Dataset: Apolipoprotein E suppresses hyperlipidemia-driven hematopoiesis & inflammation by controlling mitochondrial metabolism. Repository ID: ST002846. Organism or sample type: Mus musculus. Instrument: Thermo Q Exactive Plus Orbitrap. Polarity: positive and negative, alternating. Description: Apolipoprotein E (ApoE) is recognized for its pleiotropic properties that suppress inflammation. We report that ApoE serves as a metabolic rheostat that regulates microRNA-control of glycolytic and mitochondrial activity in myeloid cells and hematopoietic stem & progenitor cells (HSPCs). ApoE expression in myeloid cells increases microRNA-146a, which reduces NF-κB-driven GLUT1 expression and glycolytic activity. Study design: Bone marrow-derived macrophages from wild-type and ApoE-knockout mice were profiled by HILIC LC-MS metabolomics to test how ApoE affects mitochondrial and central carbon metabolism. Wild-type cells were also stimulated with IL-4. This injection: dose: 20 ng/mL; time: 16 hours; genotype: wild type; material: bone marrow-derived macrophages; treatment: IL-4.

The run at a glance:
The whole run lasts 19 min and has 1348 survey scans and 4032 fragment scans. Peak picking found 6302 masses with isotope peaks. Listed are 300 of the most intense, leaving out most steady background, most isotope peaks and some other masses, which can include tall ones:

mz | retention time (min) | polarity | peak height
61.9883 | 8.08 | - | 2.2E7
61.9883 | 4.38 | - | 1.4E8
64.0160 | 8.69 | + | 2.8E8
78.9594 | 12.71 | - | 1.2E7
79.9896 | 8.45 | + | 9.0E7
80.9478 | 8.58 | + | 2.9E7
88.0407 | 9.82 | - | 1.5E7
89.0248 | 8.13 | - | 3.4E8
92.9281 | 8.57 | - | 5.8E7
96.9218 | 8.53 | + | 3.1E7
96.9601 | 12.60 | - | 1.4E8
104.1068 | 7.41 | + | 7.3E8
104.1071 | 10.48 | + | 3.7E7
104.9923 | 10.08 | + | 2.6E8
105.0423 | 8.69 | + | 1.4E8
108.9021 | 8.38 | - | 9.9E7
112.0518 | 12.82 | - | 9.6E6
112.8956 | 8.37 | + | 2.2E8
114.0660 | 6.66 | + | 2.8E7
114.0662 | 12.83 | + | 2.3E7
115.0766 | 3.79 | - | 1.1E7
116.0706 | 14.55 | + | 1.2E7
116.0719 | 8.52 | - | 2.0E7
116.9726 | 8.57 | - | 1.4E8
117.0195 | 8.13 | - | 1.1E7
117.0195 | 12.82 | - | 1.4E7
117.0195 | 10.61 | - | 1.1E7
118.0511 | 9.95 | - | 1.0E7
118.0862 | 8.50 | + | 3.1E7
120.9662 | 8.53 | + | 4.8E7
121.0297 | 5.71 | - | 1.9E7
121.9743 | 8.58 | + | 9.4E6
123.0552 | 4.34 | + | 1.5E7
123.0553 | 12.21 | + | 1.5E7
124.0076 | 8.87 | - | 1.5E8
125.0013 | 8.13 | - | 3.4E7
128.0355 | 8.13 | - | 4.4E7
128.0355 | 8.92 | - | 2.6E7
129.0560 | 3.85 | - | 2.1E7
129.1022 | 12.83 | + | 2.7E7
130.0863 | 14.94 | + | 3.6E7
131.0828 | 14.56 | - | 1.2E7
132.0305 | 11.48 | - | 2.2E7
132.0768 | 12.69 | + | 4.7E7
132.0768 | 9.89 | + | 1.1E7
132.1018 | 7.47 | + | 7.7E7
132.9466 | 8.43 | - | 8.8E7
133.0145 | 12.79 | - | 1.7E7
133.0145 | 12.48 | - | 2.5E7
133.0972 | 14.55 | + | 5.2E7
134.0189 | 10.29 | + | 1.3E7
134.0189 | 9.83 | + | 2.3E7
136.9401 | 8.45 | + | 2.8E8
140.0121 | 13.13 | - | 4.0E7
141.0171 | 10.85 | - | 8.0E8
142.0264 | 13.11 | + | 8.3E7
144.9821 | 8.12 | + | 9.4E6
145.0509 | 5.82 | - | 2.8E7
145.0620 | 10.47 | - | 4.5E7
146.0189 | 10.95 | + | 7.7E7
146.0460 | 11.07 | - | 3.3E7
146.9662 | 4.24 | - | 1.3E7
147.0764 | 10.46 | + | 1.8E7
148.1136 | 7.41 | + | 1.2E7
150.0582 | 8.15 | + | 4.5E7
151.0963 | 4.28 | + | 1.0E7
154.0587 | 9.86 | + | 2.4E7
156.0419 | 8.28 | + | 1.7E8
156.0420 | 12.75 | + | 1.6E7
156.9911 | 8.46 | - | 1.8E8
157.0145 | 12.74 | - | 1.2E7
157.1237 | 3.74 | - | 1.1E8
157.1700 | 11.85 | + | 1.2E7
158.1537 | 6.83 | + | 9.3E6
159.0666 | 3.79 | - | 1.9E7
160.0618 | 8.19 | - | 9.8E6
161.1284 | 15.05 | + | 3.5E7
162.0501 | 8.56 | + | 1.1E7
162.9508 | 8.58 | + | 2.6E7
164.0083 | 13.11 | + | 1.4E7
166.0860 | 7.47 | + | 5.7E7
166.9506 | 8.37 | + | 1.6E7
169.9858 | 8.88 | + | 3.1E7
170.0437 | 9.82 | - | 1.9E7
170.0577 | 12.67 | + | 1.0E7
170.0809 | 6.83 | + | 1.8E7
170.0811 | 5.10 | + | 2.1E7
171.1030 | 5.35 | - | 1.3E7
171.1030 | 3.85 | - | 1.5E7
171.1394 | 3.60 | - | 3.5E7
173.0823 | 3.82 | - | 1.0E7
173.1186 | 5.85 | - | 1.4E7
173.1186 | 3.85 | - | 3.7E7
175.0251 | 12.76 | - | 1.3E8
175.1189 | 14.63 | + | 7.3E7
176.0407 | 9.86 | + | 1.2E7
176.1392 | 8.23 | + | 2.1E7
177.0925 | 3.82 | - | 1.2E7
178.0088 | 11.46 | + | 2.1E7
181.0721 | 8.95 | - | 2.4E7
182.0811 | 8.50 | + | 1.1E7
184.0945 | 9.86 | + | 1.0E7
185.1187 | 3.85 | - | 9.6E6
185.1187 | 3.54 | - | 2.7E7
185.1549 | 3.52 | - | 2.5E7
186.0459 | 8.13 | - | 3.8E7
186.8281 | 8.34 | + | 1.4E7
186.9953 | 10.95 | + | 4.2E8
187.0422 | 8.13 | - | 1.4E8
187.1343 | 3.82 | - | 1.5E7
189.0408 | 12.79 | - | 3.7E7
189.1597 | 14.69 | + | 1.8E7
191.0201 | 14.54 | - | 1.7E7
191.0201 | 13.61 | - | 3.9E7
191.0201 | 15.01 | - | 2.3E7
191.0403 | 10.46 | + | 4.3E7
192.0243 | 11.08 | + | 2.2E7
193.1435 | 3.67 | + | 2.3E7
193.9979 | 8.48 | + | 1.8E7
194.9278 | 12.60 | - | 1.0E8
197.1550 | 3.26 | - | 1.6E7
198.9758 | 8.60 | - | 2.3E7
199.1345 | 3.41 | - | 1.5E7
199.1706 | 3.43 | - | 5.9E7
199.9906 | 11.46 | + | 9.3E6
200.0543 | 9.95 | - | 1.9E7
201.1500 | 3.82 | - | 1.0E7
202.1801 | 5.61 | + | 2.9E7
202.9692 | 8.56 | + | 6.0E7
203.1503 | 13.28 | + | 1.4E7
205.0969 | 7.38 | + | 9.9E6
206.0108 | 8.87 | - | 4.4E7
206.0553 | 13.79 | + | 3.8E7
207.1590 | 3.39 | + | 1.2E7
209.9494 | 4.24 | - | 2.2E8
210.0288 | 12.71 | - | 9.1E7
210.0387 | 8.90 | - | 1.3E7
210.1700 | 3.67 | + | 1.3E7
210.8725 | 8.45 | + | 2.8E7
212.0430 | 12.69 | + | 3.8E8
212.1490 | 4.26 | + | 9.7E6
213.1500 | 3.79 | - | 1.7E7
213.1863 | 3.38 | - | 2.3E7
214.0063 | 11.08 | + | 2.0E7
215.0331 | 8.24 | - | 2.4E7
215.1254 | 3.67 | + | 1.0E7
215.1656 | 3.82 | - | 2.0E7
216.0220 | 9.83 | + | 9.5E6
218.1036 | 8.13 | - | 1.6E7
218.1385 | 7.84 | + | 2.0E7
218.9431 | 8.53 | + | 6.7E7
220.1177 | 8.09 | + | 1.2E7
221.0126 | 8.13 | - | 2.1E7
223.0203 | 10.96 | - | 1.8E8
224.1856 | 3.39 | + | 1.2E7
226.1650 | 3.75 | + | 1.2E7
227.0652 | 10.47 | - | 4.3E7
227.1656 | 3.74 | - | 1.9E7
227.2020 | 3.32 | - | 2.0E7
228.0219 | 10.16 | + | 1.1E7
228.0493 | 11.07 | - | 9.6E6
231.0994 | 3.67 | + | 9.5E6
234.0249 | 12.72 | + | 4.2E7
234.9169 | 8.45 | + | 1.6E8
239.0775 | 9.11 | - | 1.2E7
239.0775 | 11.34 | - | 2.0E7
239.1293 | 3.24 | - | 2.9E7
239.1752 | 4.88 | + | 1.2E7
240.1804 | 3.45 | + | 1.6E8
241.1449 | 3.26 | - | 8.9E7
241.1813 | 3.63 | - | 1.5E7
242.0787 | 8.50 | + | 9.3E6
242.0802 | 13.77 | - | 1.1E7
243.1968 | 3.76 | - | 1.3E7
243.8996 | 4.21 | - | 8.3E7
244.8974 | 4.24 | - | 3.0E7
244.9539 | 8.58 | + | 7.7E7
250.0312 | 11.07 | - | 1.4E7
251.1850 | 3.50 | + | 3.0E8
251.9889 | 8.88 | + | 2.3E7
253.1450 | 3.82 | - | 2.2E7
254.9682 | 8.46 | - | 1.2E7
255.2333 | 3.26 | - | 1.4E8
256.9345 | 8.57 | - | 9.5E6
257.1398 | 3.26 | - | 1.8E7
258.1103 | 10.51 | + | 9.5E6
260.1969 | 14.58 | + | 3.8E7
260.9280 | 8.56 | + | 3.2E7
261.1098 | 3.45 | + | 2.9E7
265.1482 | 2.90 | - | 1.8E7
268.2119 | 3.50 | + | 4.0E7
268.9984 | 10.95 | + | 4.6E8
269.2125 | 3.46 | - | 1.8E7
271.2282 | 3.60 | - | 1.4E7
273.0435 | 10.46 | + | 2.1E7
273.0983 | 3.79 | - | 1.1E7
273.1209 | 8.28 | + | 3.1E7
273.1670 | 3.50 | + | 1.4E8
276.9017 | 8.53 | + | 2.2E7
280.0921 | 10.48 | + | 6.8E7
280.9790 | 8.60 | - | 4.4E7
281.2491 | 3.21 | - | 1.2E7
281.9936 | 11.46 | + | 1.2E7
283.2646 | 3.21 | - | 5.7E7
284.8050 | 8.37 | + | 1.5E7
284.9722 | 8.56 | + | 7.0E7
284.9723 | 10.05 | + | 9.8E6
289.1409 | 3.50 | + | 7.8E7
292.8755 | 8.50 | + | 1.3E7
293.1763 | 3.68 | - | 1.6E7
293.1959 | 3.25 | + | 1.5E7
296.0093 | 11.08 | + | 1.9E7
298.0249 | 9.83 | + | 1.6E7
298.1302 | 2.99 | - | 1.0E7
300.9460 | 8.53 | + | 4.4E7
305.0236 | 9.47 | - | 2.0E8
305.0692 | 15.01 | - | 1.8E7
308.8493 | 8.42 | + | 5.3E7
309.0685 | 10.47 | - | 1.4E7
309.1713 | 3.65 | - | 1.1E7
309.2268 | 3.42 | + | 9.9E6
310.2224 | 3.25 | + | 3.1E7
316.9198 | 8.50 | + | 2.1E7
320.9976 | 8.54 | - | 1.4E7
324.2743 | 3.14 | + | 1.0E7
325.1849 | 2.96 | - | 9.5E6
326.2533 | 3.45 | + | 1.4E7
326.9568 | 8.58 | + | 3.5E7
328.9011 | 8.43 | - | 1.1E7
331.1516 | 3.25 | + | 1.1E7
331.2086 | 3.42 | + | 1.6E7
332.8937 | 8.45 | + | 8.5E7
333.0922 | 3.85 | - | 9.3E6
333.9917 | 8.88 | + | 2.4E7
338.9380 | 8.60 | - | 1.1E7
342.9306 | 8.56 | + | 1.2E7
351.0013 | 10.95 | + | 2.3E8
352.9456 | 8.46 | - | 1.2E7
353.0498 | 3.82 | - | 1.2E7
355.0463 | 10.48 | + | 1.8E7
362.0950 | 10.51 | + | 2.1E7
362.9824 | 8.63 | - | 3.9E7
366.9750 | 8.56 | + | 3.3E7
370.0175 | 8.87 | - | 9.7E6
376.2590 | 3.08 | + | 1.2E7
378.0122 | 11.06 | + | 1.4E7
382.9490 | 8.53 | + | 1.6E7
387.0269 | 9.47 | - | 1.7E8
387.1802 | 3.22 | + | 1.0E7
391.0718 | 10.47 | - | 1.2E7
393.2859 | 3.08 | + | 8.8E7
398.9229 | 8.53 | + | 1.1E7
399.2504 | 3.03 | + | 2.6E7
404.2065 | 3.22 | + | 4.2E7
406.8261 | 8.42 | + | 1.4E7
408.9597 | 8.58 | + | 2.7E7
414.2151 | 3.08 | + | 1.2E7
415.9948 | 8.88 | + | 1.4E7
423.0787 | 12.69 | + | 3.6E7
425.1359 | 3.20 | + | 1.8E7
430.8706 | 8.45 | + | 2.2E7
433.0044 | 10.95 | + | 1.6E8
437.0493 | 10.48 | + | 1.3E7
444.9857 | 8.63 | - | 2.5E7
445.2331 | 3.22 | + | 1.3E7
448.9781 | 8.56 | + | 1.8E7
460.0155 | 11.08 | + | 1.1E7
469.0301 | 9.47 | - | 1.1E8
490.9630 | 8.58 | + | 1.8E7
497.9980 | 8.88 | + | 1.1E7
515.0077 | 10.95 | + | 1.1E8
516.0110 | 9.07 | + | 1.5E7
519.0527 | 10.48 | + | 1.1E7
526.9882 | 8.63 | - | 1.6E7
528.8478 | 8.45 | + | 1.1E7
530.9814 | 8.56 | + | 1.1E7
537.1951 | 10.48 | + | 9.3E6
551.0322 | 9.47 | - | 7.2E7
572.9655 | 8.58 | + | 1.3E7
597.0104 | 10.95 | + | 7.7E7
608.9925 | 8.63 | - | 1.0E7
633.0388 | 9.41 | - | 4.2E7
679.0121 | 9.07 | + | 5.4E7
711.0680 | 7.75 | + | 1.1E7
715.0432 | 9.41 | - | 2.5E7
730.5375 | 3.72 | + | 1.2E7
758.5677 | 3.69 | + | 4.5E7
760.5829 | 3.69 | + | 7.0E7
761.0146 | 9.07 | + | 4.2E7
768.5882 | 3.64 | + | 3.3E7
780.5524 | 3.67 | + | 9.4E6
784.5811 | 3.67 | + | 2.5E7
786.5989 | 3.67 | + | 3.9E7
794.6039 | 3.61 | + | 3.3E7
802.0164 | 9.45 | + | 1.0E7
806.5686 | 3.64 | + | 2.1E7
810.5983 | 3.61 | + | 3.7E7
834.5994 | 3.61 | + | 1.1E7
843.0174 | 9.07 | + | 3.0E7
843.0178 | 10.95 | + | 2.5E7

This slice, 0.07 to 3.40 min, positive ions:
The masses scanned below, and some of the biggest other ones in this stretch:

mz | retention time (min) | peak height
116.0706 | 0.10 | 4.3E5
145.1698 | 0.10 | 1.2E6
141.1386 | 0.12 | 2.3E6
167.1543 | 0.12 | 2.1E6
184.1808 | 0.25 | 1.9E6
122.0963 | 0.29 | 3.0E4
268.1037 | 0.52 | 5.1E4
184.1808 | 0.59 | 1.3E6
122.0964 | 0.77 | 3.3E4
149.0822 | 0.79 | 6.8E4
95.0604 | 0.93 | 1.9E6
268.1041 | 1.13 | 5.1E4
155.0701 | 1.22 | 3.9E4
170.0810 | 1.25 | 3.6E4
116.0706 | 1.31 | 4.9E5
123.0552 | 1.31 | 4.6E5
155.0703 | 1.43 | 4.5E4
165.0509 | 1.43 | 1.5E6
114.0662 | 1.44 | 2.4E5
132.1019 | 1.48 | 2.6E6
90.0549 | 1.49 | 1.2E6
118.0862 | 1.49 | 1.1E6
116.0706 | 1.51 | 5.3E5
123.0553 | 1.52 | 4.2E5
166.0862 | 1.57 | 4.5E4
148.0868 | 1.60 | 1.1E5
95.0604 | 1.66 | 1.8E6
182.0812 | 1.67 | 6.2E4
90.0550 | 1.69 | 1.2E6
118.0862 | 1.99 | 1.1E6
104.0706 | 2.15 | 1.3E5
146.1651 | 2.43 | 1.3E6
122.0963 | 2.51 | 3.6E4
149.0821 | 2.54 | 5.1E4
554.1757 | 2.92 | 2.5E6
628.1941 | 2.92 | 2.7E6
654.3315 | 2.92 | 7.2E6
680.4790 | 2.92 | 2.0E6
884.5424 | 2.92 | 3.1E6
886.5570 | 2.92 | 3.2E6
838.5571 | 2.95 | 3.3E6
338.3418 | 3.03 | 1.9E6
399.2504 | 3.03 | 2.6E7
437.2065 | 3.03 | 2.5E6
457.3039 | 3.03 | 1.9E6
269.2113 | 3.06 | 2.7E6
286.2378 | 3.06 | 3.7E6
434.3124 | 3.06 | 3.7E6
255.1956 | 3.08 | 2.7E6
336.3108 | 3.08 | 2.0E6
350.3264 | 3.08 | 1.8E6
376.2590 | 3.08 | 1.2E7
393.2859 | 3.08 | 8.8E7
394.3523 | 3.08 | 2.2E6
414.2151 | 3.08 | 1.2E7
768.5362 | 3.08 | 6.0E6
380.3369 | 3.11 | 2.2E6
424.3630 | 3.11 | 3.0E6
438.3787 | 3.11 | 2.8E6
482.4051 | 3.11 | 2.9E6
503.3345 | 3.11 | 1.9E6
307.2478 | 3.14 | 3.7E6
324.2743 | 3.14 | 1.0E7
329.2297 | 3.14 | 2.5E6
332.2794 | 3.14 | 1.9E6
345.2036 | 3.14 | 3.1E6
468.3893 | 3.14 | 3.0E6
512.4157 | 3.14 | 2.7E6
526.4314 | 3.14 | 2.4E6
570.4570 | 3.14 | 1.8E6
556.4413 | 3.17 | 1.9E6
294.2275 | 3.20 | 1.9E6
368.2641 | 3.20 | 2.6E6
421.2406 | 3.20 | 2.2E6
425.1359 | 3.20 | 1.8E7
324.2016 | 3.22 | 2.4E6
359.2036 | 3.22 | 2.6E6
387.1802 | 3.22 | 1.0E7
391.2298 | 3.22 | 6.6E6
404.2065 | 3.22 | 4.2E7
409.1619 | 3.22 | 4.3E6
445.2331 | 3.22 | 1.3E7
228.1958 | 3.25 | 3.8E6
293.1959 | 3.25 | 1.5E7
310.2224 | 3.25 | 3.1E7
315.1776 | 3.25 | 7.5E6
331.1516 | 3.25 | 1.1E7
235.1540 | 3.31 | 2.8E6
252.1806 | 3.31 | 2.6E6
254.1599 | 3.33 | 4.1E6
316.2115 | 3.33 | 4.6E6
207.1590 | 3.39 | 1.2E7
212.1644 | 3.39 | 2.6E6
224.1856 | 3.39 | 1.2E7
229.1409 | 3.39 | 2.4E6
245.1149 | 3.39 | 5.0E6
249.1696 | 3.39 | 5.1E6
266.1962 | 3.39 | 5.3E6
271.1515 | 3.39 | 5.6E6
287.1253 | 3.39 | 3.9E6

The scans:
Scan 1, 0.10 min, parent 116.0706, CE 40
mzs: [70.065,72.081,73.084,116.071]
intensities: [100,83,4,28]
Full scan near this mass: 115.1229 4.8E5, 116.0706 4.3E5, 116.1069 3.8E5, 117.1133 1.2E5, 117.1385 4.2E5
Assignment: Best structure, with high confidence: Proline, O=C(O)C1CCCN1 (C5H9NO2, [M+H]+). Confidence 0.94. Likely class: Carboxylic acids and derivatives.
Ranked candidates for C5H9NO2 [M+H]+:
- Proline, O=C(O)C1CCCN1 0.94
- none of these 0.06
Peak assignments:
- m/z 70.065 C4H8N+ pyrrolinium (proline/pyrrolidine immonium)
- m/z 72.081 C4H10N+ (CO2 lost)
- m/z 116.071 precursor

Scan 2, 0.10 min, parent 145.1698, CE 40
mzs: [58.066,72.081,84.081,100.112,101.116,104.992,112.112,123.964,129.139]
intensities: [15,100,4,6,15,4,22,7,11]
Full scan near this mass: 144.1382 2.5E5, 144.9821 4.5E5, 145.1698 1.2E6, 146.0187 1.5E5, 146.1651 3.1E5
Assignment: The ion is C8H21N2+. Confidence 1.00. Likely class: Organonitrogen compounds.
Peak assignments:
- m/z 58.066 C3H8N+ (C5H13N lost)
- m/z 72.081 C4H10N+ (C4H11N lost)
- m/z 100.112 C6H14N+ (C2H7N lost)
- m/z 129.139 C7H17N2+ (CH4 lost)

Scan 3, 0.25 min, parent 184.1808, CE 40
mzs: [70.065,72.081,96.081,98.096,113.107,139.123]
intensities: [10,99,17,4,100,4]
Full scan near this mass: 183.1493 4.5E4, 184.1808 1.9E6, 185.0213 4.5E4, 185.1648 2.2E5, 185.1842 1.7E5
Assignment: The ion is C10H22N3+. Confidence 1.00.
Peak assignments:
- m/z 70.065 C4H8N+ (C6H14N2 lost)
- m/z 72.081 C4H10N+ (C6H12N2 lost)
- m/z 96.081 C6H10N+ (C4H12N2 lost)
- m/z 98.096 C6H12N+ (C4H10N2 lost)
- m/z 113.107 C6H13N2+ (C4H9N lost)
- m/z 139.123 C8H15N2+ (C2H7N lost)

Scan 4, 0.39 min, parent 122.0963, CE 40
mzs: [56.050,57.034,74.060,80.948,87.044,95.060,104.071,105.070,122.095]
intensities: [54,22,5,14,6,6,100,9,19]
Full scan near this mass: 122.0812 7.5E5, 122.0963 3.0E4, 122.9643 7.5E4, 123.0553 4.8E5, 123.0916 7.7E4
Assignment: The ion is C8H12N+. The spectrum may be mixed.

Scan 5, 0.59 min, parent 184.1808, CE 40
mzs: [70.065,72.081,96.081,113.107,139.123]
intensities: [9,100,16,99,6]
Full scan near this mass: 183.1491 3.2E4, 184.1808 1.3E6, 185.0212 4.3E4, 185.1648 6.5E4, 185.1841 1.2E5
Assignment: The ion is C10H22N3+. Confidence 1.00.
Peak assignments:
- m/z 70.065 C4H8N+ (C6H14N2 lost)
- m/z 72.081 C4H10N+ (C6H12N2 lost)
- m/z 96.081 C6H10N+ (C4H12N2 lost)
- m/z 113.107 C6H13N2+ (C4H9N lost)
- m/z 139.123 C8H15N2+ (C2H7N lost)

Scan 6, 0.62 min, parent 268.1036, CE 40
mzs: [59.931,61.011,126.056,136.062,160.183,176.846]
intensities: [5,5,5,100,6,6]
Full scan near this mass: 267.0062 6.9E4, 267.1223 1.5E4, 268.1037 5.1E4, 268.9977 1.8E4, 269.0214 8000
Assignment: The ion is C10H14N5O4+. Confidence 0.98.
Ranked candidates for C10H13N5O4 [M+H]+:
- Adenosine, Nc1ncnc2c1ncn2C1OC(CO)C(O)C1O 0.20
- 2-(hydroxymethyl)-5-(2-imino-1H-purin-9-yl)oxolane-3,4-diol, N=c1nc2c(c[nH]1)ncn2C1OC(CO)C(O)C1O 0.07
- 2-(6-aminopurin-9-yl)oxane-3,4,5-triol, Nc1ncnc2c1ncn2C1OCC(O)C(O)C1O 0.03
- none of these 0.70
Peak assignments:
- m/z 136.062 C5H6N5+ (C5H8O4 lost)

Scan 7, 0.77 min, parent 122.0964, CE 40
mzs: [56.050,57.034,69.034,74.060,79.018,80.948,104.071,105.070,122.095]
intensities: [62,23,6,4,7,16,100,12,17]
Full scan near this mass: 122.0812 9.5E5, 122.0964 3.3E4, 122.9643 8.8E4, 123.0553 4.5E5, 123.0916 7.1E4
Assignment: The ion is C8H12N+. The spectrum may be mixed.

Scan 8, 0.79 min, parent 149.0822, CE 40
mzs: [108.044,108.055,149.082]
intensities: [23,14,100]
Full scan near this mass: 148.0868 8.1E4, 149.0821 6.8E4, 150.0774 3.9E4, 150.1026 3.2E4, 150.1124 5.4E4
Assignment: Tentative composition C7H9N4+.

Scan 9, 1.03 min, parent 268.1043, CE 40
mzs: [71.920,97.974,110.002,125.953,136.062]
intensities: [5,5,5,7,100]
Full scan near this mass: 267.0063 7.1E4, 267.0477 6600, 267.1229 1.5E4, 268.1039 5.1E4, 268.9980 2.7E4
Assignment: The ion is C10H14N5O4+. Confidence 0.99.
Ranked candidates for C10H13N5O4 [M+H]+:
- Adenosine, Nc1ncnc2c1ncn2C1OC(CO)C(O)C1O 0.27
- 2-(hydroxymethyl)-5-(2-imino-1H-purin-9-yl)oxolane-3,4-diol, N=c1nc2c(c[nH]1)ncn2C1OC(CO)C(O)C1O 0.05
- none of these 0.68
Peak assignments:
- m/z 136.062 C5H6N5+ (C5H8O4 lost)

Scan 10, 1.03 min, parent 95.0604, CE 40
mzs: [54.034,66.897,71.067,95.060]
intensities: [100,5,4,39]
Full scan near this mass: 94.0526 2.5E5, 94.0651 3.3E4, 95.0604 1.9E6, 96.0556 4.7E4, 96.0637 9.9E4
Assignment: The ion is C5H7N2+. Confidence 0.98.
Peak assignments:
- m/z 54.034 C3H4N+ (C2H3N lost)
- m/z 95.060 precursor

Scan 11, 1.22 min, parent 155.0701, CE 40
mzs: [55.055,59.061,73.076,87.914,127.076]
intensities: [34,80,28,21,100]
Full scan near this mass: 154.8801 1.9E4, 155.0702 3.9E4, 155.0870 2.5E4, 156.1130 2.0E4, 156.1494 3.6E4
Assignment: Tentative composition C8H11O3+. A better scan would help confirm this. Confidence 0.80. The spectrum may be mixed.
Peak assignments:
- m/z 55.055 C4H7+ (C4H4O3 lost)
- m/z 127.076 C7H11O2+ (CO lost)

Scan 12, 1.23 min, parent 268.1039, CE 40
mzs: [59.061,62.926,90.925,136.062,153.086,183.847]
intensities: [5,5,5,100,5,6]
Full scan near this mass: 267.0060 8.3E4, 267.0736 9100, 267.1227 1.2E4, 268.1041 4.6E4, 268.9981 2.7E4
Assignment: Likely formula C10H13N5O4 ([M+H]+, ion C10H14N5O4+). Confidence 0.70.
Ranked candidates for C10H13N5O4 [M+H]+:
- Adenosine, Nc1ncnc2c1ncn2C1OC(CO)C(O)C1O 0.30
- 2-(hydroxymethyl)-5-(2-imino-1H-purin-9-yl)oxolane-3,4-diol, N=c1nc2c(c[nH]1)ncn2C1OC(CO)C(O)C1O 0.06
- 2-(6-aminopurin-9-yl)oxane-3,4,5-triol, Nc1ncnc2c1ncn2C1OCC(O)C(O)C1O 0.03
- none of these 0.61
Peak assignments:
- m/z 59.061 C2H7N2+
- m/z 136.062 C5H6N5+ (C5H8O4 lost)

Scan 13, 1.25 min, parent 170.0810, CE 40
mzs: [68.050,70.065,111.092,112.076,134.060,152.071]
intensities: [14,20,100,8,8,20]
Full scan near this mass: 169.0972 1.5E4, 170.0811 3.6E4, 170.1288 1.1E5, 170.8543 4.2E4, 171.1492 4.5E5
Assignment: Likely formula C8H11NO3 ([M+H]+, ion C8H12NO3+). Much of the strong signal is not assigned to this ion. The spectrum may be mixed.

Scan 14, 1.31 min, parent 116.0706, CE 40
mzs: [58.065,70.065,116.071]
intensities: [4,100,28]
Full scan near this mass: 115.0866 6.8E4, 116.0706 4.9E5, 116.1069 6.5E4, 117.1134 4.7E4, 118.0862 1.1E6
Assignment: Likely formula C5H9NO2 ([M+H]+, ion C5H10NO2+). Confidence 0.71. Likely class: Carboxylic acids and derivatives.
Ranked candidates for C5H9NO2 [M+H]+:
- Proline, O=C(O)C1CCCN1 0.34
- Allylglycine, C=CCC(N)C(=O)O 0.03
- none of these 0.63
Peak assignments:
- m/z 58.065 C3H8N+ (C2H2O2 lost)
- m/z 70.065 C4H8N+ (CH2O2 lost)
- m/z 116.071 precursor

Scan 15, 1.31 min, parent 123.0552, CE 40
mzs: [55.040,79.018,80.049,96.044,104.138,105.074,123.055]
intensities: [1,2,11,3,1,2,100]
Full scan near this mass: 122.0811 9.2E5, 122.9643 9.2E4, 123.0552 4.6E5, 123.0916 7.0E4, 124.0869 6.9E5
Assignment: [M+H]+ of C6H6N2O; a weak lead is Nicotinamide, NC(=O)c1cccnc1 or something close to it. Confidence 0.52. Likely class: Pyridines and derivatives.
Ranked candidates for C6H6N2O [M+H]+:
- Nicotinamide, NC(=O)c1cccnc1 0.44
- Isonicotinamide, NC(=O)c1ccncc1 0.03
- none of these 0.53
Peak assignments:
- m/z 79.018 C5H3O+ (CH4N2 lost)
- m/z 80.049 C5H6N+ (HNCO lost)
- m/z 96.044 C5H6NO+ (HCN lost)
- m/z 123.055 precursor

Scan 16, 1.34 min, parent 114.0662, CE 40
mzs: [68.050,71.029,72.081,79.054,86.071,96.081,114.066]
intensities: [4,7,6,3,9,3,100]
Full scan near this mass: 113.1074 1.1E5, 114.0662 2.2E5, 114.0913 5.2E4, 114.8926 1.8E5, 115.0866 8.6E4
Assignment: [M+H]+ of C4H7N3O; best candidate, uncertain: Creatinine, CN1CC(=O)NC1=N.

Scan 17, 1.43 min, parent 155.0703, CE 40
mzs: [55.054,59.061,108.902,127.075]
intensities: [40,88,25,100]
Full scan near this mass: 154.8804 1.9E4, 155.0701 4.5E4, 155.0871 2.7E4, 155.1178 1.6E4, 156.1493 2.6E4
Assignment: Tentative composition C8H11O3+. Confidence 0.63. The spectrum may be mixed.
Peak assignments:
- m/z 55.054 C4H7+ (C4H4O3 lost)
- m/z 127.075 C7H11O2+ (CO lost)

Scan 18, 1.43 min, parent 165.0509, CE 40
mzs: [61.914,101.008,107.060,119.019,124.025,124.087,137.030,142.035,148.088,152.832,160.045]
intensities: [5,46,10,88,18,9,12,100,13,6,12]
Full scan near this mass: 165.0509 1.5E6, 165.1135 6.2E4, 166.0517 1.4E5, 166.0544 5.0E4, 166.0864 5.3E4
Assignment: Reads as magnesium adduct ion (MgC6H9N2O2+). Confidence 0.94.

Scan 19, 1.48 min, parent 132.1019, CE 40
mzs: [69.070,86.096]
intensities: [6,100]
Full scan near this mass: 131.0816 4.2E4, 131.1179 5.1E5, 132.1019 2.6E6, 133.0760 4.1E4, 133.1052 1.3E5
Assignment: [M+H]+ of C6H13NO2; a weak lead is Isoleucine, CCC(C)C(N)C(=O)O or something close to it. Confidence 0.53. Likely class: Carboxylic acids and derivatives.
Ranked candidates for C6H13NO2 [M+H]+:
- Isoleucine, CCC(C)C(N)C(=O)O 0.32
- Leucine, CC(C)CC(N)C(=O)O 0.09
- Norleucine, CCCCC(N)C(=O)O 0.03
- none of these 0.56
Peak assignments:
- m/z 69.070 C5H9+ (CH5NO2 lost)
- m/z 86.096 C5H12N+ (CH2O2 lost)

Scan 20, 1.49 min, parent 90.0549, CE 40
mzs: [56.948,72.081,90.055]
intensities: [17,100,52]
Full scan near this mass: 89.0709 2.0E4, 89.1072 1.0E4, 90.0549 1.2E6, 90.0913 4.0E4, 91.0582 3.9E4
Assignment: The ion is C3H8NO2+. A better scan would help confirm this. Much of the strong signal is not assigned to this ion.

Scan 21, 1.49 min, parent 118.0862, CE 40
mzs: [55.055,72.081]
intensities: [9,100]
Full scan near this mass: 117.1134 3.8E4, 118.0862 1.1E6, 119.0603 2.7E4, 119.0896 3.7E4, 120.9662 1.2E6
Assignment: The ion is C5H12NO2+. Confidence 1.00. Likely class: Carboxylic acids and derivatives.
Peak assignments:
- m/z 55.055 C4H7+ (CH5NO2 lost)
- m/z 72.081 C4H10N+ (CH2O2 lost)

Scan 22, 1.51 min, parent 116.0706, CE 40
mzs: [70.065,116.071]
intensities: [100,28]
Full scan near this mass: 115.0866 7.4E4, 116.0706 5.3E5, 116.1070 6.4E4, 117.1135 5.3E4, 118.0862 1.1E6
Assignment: Likely formula C5H9NO2 ([M+H]+, ion C5H10NO2+). Confidence 0.77. Likely class: Carboxylic acids and derivatives.
Ranked candidates for C5H9NO2 [M+H]+:
- Proline, O=C(O)C1CCCN1 0.34
- Allylglycine, C=CCC(N)C(=O)O 0.03
- none of these 0.63
Peak assignments:
- m/z 70.065 C4H8N+ (CH2O2 lost)
- m/z 116.071 precursor

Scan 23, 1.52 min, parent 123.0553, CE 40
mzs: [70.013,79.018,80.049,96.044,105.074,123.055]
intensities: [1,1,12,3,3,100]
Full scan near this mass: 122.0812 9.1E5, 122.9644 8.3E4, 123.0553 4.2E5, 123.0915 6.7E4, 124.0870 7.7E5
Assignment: [M+H]+ of C6H6N2O; a weak lead is Nicotinamide, NC(=O)c1cccnc1 or something close to it. Confidence 0.53. Likely class: Pyridines and derivatives.
Ranked candidates for C6H6N2O [M+H]+:
- Nicotinamide, NC(=O)c1cccnc1 0.45
- Isonicotinamide, NC(=O)c1ccncc1 0.03
- none of these 0.52
Peak assignments:
- m/z 79.018 C5H3O+ (CH4N2 lost)
- m/z 80.049 C5H6N+ (HNCO lost)
- m/z 96.044 C5H6NO+ (HCN lost)
- m/z 123.055 precursor

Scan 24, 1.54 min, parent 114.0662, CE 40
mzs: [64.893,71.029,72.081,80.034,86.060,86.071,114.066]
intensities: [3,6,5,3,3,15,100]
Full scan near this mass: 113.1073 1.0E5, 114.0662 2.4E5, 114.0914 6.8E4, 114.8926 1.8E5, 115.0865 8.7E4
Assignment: The ion is C4H8N3O+. A better scan would help confirm this.

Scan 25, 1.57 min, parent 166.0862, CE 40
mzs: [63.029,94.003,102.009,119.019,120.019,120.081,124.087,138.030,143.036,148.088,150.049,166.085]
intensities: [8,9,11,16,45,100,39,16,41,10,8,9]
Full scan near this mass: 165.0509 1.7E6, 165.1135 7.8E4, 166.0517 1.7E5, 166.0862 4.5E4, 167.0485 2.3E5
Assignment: The ion is C9H12NO2+. A better scan would help confirm this. The spectrum may be mixed.

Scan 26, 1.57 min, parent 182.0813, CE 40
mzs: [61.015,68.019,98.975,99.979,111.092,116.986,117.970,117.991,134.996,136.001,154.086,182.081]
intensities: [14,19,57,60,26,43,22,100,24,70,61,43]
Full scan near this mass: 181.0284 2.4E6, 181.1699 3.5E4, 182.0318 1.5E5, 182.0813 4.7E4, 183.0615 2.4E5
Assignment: Neutral losses: CO to 154.086. The spectrum may be mixed.

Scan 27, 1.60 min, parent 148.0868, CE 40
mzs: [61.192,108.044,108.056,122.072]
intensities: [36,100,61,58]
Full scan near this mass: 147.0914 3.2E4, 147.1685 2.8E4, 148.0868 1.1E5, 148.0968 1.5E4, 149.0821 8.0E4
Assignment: Tentative composition C8H10N3+. Much of the strong signal is not assigned to this ion.

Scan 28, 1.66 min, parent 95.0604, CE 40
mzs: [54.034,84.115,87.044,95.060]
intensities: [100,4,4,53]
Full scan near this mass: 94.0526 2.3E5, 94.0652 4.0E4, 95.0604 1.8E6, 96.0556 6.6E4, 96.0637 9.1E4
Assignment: The ion is C5H7N2+. Confidence 0.97.
Peak assignments:
- m/z 54.034 C3H4N+ (C2H3N lost)
- m/z 95.060 precursor

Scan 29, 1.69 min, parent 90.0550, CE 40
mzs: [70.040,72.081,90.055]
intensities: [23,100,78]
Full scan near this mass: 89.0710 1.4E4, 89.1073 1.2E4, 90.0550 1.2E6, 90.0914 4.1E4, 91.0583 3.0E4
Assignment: The ion is C3H8NO2+. Much of the strong signal is not assigned to this ion.

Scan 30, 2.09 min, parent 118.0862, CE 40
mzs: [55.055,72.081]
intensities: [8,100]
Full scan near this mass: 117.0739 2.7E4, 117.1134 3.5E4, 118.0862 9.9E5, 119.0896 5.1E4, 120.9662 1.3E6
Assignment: The ion is C5H12NO2+. Confidence 1.00. Likely class: Carboxylic acids and derivatives.
Peak assignments:
- m/z 55.055 C4H7+ (CH5NO2 lost)
- m/z 72.081 C4H10N+ (CH2O2 lost)

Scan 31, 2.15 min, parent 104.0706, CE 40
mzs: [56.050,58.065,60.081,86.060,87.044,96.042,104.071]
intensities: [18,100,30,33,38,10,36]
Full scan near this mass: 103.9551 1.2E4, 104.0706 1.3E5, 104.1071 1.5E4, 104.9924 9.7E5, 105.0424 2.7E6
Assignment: The ion is C4H10NO2+. Confidence 1.00.
Peak assignments:
- m/z 56.050 C3H6N+ (CH4O2 lost)
- m/z 58.065 C3H8N+ (CH2O2 lost)
- m/z 60.081 C3H10N+ (CO2 lost)
- m/z 86.060 C4H8NO+ (H2O lost)
- m/z 87.044 C4H7O2+ (NH3 lost)
- m/z 104.071 precursor

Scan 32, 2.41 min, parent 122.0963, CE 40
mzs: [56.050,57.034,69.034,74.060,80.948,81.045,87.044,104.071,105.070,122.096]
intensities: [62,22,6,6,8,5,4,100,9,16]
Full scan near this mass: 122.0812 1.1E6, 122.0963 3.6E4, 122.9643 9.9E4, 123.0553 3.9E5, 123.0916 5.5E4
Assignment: The ion is C8H12N+. The spectrum may be mixed.

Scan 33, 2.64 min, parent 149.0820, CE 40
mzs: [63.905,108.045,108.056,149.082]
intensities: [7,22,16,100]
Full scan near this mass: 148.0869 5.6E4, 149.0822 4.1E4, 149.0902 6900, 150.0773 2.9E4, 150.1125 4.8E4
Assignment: Tentative composition C7H9N4+.

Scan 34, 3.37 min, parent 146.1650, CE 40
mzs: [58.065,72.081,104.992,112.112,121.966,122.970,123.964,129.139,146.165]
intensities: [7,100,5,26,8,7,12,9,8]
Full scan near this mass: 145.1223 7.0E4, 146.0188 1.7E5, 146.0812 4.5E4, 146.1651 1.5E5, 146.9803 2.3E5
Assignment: Level 2: spermidine | C7H19N3 | [M+H]+ | NCCCCNCCCN. (Organic nitrogen compounds / Organonitrogen compounds).
Peak assignments:
- m/z 58.065 C3H8N+ (C4H12N2 lost)
- m/z 72.081 C4H10N+ (*CCCCN)
- m/z 129.139 C7H17N2+ (NH3 lost)
- m/z 146.165 precursor

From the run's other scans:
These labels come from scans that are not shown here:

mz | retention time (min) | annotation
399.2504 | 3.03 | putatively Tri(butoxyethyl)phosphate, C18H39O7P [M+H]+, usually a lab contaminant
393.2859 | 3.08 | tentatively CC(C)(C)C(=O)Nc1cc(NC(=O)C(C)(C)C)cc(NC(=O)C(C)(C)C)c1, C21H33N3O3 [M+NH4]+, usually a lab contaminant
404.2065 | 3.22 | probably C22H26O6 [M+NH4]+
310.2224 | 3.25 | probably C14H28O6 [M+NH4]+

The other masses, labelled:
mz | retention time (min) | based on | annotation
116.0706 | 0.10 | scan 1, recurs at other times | Proline, C5H9NO2 [M+H]+ (perhaps background, or a peak's tail)
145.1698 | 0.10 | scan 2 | C8H21N2+
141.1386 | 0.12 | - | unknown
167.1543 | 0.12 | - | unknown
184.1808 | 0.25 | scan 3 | C10H22N3+
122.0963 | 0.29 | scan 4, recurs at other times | probably C8H12N+ (the spectrum may be mixed) (perhaps background, or a peak's tail)
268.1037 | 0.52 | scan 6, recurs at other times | C10H14N5O4+ (perhaps background, or a peak's tail)
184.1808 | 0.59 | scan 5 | C10H22N3+
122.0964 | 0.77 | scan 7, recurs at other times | probably C8H12N+ (the spectrum may be mixed) (perhaps background, or a peak's tail)
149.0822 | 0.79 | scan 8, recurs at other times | tentatively C7H9N4+ (perhaps background, or a peak's tail)
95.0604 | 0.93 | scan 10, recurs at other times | C5H7N2+ (perhaps background, or a peak's tail)
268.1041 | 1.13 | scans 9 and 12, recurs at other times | probably C10H13N5O4 [M+H]+ (perhaps background, or a peak's tail)
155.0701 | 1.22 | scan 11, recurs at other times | tentatively C8H11O3+ (the spectrum may be mixed) (perhaps background, or a peak's tail)
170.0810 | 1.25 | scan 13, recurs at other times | probably C8H11NO3 [M+H]+ (the spectrum may be mixed) (perhaps background, or a peak's tail)
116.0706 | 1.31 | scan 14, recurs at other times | probably C5H9NO2 [M+H]+ (perhaps background, or a peak's tail)
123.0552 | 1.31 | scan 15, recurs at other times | tentatively Nicotinamide or an isomer, C6H6N2O [M+H]+ (perhaps background, or a peak's tail)
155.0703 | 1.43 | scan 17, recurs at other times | tentatively C8H11O3+ (the spectrum may be mixed) (perhaps background, or a peak's tail)
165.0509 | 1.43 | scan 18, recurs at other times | probably a magnesium adduct ion (perhaps background, or a peak's tail)
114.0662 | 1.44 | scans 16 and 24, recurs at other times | tentatively Creatinine, C4H7N3O [M+H]+ (perhaps background, or a peak's tail)
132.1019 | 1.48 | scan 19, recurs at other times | tentatively Isoleucine or an isomer, C6H13NO2 [M+H]+ (perhaps background, or a peak's tail)
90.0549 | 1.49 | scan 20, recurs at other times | probably C3H8NO2+ (the spectrum may be mixed) (perhaps background, or a peak's tail)
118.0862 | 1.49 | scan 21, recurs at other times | C5H12NO2+ (perhaps background, or a peak's tail)
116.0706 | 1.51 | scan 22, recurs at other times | probably C5H9NO2 [M+H]+ (perhaps background, or a peak's tail)
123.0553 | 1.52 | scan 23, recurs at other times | tentatively Nicotinamide or an isomer, C6H6N2O [M+H]+ (perhaps background, or a peak's tail)
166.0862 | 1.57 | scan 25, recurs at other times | probably C9H12NO2+ (the spectrum may be mixed) (perhaps background, or a peak's tail)
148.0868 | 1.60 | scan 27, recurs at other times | tentatively C8H10N3+ (the spectrum may be mixed) (perhaps background, or a peak's tail)
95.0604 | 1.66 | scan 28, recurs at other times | C5H7N2+ (perhaps background, or a peak's tail)
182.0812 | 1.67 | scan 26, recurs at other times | unknown (perhaps background, or a peak's tail)
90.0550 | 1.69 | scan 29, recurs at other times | probably C3H8NO2+ (the spectrum may be mixed) (perhaps background, or a peak's tail)
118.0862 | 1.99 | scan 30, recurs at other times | C5H12NO2+ (perhaps background, or a peak's tail)
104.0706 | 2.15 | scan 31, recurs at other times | C4H10NO2+ (perhaps background, or a peak's tail)
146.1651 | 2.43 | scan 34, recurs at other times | putatively spermidine, C7H19N3 [M+H]+ (perhaps background, or a peak's tail)
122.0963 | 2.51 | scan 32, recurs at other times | probably C8H12N+ (the spectrum may be mixed) (perhaps background, or a peak's tail)
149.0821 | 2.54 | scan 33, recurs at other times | tentatively C7H9N4+ (perhaps background, or a peak's tail)
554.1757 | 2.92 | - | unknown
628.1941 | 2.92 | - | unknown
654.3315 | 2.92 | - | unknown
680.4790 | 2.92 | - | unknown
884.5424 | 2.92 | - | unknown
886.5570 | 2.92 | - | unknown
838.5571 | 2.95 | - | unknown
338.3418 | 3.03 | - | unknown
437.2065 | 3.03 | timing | probably [M+K]+ of the molecule that gives 399.2504 (putatively Tri(butoxyethyl)phosphate), usually a lab contaminant
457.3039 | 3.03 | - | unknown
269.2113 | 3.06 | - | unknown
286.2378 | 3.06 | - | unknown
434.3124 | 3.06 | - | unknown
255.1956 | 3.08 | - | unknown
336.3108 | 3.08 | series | likely an ethoxylated polymer, one of a series with steps of C2H4O
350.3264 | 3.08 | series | likely an ethoxylated polymer, one of a series with steps of C2H4O
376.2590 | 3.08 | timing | probably [M+H]+ of the molecule that gives 393.2859 (C21H33N3O3), usually a lab contaminant
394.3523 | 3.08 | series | likely an ethoxylated polymer, one of a series with steps of C2H4O
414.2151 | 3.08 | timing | probably [M+K]+ of the molecule that gives 393.2859 (C21H33N3O3), usually a lab contaminant
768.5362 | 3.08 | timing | probably [2M+NH4]+ of the molecule that gives 393.2859 (C21H33N3O3), usually a lab contaminant
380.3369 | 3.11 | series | likely an ethoxylated polymer, one of a series with steps of C2H4O
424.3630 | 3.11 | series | likely an ethoxylated polymer, one of a series with steps of C2H4O
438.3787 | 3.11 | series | likely an ethoxylated polymer, one of a series with steps of C2H4O
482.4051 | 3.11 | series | likely an ethoxylated polymer, one of a series with steps of C2H4O
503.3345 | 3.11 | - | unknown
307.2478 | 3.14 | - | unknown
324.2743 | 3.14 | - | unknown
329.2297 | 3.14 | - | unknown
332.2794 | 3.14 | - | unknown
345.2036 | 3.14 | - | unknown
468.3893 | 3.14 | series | likely an ethoxylated polymer, one of a series with steps of C2H4O
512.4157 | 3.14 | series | likely an ethoxylated polymer, one of a series with steps of C2H4O
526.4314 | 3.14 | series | likely an ethoxylated polymer, one of a series with steps of C2H4O
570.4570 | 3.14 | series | likely an ethoxylated polymer, one of a series with steps of C2H4O
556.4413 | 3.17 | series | likely an ethoxylated polymer, one of a series with steps of C2H4O
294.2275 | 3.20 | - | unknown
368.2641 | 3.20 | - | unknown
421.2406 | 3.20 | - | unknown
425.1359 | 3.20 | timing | probably [M+K]+ of the molecule that gives 404.2065 (C22H26O6)
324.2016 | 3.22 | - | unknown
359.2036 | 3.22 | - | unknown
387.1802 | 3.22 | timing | probably [M+H]+ of the molecule that gives 404.2065 (C22H26O6)
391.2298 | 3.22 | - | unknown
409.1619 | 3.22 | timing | probably [M+Na]+ of the molecule that gives 404.2065 (C22H26O6)
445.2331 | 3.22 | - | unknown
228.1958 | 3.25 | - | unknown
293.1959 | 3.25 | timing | probably [M+H]+ of the molecule that gives 310.2224 (C14H28O6)
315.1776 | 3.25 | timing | probably [M+Na]+ of the molecule that gives 310.2224 (C14H28O6)
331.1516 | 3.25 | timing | probably [M+K]+ of the molecule that gives 310.2224 (C14H28O6)
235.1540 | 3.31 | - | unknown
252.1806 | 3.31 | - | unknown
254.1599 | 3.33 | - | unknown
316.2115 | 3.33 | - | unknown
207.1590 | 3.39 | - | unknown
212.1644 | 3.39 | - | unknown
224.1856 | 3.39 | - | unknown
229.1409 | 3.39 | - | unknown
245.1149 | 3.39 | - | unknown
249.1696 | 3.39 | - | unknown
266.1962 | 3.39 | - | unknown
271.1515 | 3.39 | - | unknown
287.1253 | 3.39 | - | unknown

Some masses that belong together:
- At 3.03 min, 2 masses probably come from one molecule, putatively Tri(butoxyethyl)phosphate (C18H39O7P), usually a lab contaminant: 399.2504 [M+H]+ and 437.2065 [M+K]+.
- At 3.08 min, 4 masses probably come from one molecule, tentatively CC(C)(C)C(=O)Nc1cc(NC(=O)C(C)(C)C)cc(NC(=O)C(C)(C)C)c1 (C21H33N3O3), usually a lab contaminant: 393.2859 [M+NH4]+, 376.2590 [M+H]+, 414.2151 [M+K]+ and 768.5362 [2M+NH4]+.
- At 3.22 min, 4 masses probably come from one molecule, C22H26O6: 404.2065 [M+NH4]+, 387.1802 [M+H]+, 409.1619 [M+Na]+ and 425.1359 [M+K]+.
- At 3.25 min, 4 masses probably come from one molecule, C14H28O6: 310.2224 [M+NH4]+, 293.1959 [M+H]+, 315.1776 [M+Na]+ and 331.1516 [M+K]+.